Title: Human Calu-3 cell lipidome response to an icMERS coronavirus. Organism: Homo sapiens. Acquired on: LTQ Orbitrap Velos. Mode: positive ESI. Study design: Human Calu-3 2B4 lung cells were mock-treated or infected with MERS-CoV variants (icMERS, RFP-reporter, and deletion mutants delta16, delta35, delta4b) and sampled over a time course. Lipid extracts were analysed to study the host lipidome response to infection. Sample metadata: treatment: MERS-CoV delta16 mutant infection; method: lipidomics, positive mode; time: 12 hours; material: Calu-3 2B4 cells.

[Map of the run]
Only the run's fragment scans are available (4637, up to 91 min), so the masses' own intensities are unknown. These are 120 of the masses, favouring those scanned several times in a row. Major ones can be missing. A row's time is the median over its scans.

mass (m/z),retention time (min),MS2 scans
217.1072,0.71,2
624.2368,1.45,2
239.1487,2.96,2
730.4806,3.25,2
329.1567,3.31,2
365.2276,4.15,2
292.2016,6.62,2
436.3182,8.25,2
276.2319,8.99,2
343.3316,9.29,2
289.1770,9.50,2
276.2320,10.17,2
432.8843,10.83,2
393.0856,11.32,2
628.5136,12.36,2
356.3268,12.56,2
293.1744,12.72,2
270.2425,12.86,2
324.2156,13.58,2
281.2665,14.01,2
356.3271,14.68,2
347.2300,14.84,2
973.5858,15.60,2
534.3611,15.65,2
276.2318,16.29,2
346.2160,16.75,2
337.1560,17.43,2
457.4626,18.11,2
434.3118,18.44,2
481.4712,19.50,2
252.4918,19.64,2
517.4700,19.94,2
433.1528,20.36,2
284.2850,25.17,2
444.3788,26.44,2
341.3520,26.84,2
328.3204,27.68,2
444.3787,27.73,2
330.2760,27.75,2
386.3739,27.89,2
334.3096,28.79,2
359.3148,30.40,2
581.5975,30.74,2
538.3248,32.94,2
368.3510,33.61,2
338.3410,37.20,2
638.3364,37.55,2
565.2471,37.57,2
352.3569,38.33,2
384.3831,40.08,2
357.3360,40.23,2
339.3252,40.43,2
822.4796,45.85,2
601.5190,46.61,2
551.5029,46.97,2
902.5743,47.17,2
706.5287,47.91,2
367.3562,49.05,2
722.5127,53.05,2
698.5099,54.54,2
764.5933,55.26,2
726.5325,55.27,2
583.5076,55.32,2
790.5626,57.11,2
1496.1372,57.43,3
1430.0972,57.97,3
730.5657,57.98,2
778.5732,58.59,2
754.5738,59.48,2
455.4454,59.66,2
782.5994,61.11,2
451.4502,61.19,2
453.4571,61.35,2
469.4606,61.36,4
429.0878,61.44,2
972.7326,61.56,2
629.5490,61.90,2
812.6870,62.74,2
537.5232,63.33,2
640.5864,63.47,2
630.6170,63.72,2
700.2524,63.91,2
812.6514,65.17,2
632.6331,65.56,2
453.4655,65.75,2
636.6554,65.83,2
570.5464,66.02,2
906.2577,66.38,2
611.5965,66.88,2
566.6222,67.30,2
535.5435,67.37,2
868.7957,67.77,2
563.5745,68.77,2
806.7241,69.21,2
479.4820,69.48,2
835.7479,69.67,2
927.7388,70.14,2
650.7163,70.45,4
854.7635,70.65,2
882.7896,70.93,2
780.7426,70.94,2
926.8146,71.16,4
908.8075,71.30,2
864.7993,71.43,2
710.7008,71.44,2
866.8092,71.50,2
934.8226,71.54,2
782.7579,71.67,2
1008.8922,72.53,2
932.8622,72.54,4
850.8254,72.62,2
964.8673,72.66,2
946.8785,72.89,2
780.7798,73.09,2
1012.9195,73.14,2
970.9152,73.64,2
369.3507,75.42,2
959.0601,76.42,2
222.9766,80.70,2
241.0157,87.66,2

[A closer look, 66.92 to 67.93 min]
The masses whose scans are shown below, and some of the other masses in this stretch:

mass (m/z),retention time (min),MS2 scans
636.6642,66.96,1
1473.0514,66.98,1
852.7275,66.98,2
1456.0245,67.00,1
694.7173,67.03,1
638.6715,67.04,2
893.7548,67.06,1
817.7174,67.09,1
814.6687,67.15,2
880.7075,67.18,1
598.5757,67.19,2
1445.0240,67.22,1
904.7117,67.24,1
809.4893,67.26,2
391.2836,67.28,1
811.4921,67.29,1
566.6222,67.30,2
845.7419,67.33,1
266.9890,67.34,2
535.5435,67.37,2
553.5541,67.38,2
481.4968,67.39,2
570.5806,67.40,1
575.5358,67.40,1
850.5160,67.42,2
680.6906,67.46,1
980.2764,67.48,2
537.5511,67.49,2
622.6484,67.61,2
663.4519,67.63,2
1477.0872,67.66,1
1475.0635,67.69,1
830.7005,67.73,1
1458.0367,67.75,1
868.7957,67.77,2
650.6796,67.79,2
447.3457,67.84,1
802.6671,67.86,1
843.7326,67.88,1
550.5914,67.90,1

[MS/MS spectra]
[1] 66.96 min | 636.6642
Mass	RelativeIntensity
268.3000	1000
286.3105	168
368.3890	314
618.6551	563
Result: Tentatively N-[(2S,3R)-3-hydroxyoctadecan-2-yl]tetracosanamide, CCCCCCCCCCCCCCCCCCCCCCCC(=O)NC(C)C(O)CCCCCCCCCCCCCCC or a related isomer (C42H85NO2, [M+H]+).
Assigned peaks:
268.3000 = C18H38N+
286.3105 = C18H40NO+
368.3890 = C24H50NO+
618.6551 = C42H84NO+ loss of H2O

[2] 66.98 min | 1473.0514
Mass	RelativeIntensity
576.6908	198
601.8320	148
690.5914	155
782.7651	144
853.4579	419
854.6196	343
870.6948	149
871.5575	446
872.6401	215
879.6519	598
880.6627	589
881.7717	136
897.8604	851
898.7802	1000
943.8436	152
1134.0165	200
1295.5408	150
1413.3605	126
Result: Tentative composition C81H152NO17P2+. Much of the strong signal is not assigned to this ion.

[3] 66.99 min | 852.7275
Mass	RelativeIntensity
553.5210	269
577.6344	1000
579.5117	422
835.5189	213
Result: Tentative composition C51H98NO8+. This scan alone may not settle the call.

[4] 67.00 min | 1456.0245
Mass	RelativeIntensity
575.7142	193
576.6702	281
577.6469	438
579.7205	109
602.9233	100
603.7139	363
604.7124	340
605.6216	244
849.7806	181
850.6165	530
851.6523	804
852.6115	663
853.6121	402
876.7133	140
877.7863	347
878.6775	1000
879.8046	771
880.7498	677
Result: Tentative composition C81H149O17P2+. This ion alone may not settle the call. Much of the strong signal is not assigned to this ion.

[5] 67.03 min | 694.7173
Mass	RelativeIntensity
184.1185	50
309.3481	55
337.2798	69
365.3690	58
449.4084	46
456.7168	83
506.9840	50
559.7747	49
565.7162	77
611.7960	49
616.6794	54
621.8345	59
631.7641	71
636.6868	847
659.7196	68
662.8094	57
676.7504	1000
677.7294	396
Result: Reads as inorganic or metal-containing ion.

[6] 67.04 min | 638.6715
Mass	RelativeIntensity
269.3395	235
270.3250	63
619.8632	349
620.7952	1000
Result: Reads as inorganic or metal-containing ion.

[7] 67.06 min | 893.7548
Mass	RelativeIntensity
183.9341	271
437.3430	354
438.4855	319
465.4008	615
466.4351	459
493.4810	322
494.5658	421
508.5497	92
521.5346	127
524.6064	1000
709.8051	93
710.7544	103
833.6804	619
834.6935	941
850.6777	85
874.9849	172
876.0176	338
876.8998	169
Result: Tentative composition C53H101N2O8+. This ion alone may not settle the call.

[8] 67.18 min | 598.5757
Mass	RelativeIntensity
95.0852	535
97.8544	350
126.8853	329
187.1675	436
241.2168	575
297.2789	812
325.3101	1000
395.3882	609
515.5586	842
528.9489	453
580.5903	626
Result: Composition C37H76NO4+; not identified further.
Assigned peaks:
95.0852 = C7H11+
241.2168 = C15H29O2+
297.2789 = C19H37O2+
325.3101 = C21H41O2+
395.3882 = C26H51O2+

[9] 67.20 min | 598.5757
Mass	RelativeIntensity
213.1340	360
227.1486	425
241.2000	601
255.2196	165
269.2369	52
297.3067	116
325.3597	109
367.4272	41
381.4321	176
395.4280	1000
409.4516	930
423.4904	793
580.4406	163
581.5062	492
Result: Composition C37H76NO4+; not identified further. This scan alone may not settle the call.

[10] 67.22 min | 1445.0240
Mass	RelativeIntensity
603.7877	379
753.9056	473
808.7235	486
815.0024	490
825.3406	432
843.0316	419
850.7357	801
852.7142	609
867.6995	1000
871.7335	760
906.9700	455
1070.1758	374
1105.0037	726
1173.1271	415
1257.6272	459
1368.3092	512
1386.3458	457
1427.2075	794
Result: Tentative composition C77H149NNaO17P2+. This ion alone may not settle the call. Much of the strong signal is not assigned to this ion.

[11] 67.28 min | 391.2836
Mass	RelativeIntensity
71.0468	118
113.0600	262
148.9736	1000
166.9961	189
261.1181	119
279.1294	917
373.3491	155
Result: Tentative composition C24H39O4+. This scan alone may not settle the call. Much of the strong signal is not assigned to this ion.

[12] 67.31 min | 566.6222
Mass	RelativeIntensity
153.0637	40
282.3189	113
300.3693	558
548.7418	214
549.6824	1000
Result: Reads as inorganic or metal-containing ion.

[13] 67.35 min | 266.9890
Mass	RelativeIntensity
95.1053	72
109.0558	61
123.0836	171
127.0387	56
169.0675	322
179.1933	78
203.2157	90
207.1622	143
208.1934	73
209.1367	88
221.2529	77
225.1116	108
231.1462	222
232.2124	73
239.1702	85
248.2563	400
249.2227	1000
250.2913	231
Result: Reads as inorganic or metal-containing ion. This scan alone may not settle the call.

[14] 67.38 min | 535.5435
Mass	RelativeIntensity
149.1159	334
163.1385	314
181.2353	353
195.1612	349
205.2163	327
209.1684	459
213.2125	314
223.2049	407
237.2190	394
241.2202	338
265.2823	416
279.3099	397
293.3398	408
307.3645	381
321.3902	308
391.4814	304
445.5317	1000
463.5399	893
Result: Reads as inorganic or metal-containing ion. This scan alone may not settle the call.

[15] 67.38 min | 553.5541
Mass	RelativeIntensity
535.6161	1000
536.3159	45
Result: Reads as inorganic or metal-containing ion. This scan alone may not settle the call.

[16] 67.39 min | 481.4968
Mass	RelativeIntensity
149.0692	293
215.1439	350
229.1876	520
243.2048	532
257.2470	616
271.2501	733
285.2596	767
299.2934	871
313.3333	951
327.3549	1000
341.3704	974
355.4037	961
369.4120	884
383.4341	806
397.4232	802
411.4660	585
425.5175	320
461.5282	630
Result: Tentative composition C32H65O2+. This scan alone may not settle the call. Much of the strong signal is not assigned to this ion.

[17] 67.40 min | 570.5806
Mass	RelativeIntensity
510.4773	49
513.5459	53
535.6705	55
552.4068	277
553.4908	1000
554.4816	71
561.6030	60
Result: Tentative composition C36H76NO3+. This scan alone may not settle the call.

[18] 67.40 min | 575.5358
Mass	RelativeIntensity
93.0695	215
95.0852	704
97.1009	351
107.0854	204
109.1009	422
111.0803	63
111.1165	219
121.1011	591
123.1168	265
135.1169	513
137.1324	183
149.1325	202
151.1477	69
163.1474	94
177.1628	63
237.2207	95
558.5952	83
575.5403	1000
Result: Tentative composition C36H72NaO3+. This ion alone may not settle the call.
Assigned peaks:
93.0695 = C7H9+
95.0852 = C7H11+
97.1009 = C7H13+
107.0854 = C8H11+
109.1009 = C8H13+
111.0803 = C7H11O+
111.1165 = C8H15+
121.1011 = C9H13+
123.1168 = C9H15+
135.1169 = C10H15+
137.1324 = C10H17+
149.1325 = C11H17+
151.1477 = C11H19+
163.1474 = C12H19+
177.1628 = C13H21+
237.2207 = C16H29O+
575.5403 = precursor

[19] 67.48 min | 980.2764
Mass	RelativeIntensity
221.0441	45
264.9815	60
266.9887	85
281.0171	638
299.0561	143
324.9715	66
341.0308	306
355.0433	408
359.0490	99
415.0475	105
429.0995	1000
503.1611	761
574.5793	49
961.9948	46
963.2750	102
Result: Reads as siloxane background ion. This scan alone may not settle the call.

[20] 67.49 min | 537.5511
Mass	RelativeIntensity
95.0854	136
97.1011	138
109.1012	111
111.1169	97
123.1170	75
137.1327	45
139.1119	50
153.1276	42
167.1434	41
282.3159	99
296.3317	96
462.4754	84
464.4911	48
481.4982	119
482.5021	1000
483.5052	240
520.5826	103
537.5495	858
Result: Small ions: 123.1170 C9H15+, 111.1169 C8H15+, 109.1012 C8H13+, 97.1011 C7H13+, 95.0854 C7H11+.

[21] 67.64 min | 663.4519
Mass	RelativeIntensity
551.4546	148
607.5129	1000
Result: Composition C42H64O4P+; not identified further. This scan alone may not settle the call. Much of the strong signal is not assigned to this ion.

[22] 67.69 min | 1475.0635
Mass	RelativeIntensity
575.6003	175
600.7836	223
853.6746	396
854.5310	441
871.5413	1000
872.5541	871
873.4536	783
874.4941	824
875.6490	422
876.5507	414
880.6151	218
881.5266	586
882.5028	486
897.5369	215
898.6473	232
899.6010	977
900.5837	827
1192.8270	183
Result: Tentative composition C81H154NO17P2+. This scan alone may not settle the call. Much of the strong signal is not assigned to this ion.

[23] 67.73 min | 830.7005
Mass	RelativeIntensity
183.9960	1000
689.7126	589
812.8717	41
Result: Tentative composition C48H97NO7P+. This scan alone may not settle the call.

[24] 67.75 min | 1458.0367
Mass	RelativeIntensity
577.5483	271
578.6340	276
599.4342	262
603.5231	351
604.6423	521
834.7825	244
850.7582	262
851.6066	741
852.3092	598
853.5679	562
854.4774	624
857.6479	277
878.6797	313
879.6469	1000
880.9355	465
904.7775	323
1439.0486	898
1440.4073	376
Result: Tentative composition C81H151O17P2+. This ion alone may not settle the call. Much of the strong signal is not assigned to this ion.

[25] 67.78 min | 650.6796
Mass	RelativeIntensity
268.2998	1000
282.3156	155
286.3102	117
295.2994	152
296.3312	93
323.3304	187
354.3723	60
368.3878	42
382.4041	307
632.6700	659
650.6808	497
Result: Ion C43H88NO2+, likely [M+H]+ of C43H87NO2; structure open.
Assigned peaks:
268.2998 = C18H38N+
282.3156 = C19H40N+
286.3102 = C18H40NO+
295.2994 = C20H39O+
296.3312 = C20H42N+
323.3304 = C22H43O+
354.3723 = C23H48NO+
368.3878 = C24H50NO+
382.4041 = C25H52NO+
632.6700 = C43H86NO+ loss of H2O
650.6808 = precursor

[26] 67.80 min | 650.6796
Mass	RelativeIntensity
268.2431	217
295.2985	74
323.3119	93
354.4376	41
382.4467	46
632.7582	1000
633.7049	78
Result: Composition C43H88NO2+; not identified further. This scan alone may not settle the call. Much of the strong signal is not assigned to this ion.

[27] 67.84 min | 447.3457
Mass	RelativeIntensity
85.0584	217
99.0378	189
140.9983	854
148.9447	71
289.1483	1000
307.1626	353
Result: Tentative composition C28H47O4+. This scan alone may not settle the call. Much of the strong signal is not assigned to this ion.

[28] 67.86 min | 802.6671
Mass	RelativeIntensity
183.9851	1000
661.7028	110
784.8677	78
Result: Tentative composition C46H93NO7P+. This scan alone may not settle the call. Much of the strong signal is not assigned to this ion.

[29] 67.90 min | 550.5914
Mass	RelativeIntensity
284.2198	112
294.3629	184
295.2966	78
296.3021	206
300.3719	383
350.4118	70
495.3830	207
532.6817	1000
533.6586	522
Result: Reads as inorganic or metal-containing ion. This scan alone may not settle the call.

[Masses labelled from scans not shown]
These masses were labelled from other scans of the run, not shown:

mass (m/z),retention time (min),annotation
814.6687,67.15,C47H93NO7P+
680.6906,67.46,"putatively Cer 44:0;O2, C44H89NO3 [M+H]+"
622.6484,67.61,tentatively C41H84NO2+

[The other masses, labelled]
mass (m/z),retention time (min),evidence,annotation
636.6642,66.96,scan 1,"tentatively N-[(2S,3R)-3-hydroxyoctadecan-2-yl]tetracosanamide or an isomer, C42H85NO2 [M+H]+"
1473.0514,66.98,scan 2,tentatively C81H152NO17P2+ (the spectrum may be mixed)
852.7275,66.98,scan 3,tentatively C51H98NO8+
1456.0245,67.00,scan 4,tentatively C81H149O17P2+ (the spectrum may be mixed)
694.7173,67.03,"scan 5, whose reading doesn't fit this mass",unassigned
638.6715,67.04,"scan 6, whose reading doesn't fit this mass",unassigned
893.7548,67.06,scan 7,tentatively C53H101N2O8+
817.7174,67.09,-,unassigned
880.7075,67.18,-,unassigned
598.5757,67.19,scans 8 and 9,C37H76NO4+
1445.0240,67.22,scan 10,tentatively C77H149NNaO17P2+ (the spectrum may be mixed)
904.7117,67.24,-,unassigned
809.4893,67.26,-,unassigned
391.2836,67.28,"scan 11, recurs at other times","tentatively C24H39O4+ (the spectrum may be mixed) (perhaps background, or a peak's tail)"
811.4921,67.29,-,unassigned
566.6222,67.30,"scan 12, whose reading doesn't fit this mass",unassigned
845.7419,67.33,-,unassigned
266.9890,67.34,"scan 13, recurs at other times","probably an inorganic or metal-containing ion (perhaps background, or a peak's tail)"
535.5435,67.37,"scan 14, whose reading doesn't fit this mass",unassigned
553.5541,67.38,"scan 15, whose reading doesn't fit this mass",unassigned
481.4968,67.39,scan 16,tentatively C32H65O2+ (the spectrum may be mixed)
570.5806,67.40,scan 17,tentatively C36H76NO3+
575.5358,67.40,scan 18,tentatively C36H72NaO3+
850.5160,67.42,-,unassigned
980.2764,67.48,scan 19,probably a siloxane background ion
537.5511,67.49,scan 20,unassigned
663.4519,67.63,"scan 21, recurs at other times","probably C42H64O4P+ (the spectrum may be mixed) (perhaps background, or a peak's tail)"
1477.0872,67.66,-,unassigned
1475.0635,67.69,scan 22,tentatively C81H154NO17P2+ (the spectrum may be mixed)
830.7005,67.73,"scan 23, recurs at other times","tentatively C48H97NO7P+ (perhaps background, or a peak's tail)"
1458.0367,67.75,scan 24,tentatively C81H151O17P2+ (the spectrum may be mixed)
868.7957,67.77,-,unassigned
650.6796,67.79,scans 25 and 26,probably C43H87NO2 [M+H]+
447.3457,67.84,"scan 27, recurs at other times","tentatively C28H47O4+ (the spectrum may be mixed) (perhaps background, or a peak's tail)"
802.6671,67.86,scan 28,tentatively C46H93NO7P+ (the spectrum may be mixed)
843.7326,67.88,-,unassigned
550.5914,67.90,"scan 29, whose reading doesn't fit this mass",unassigned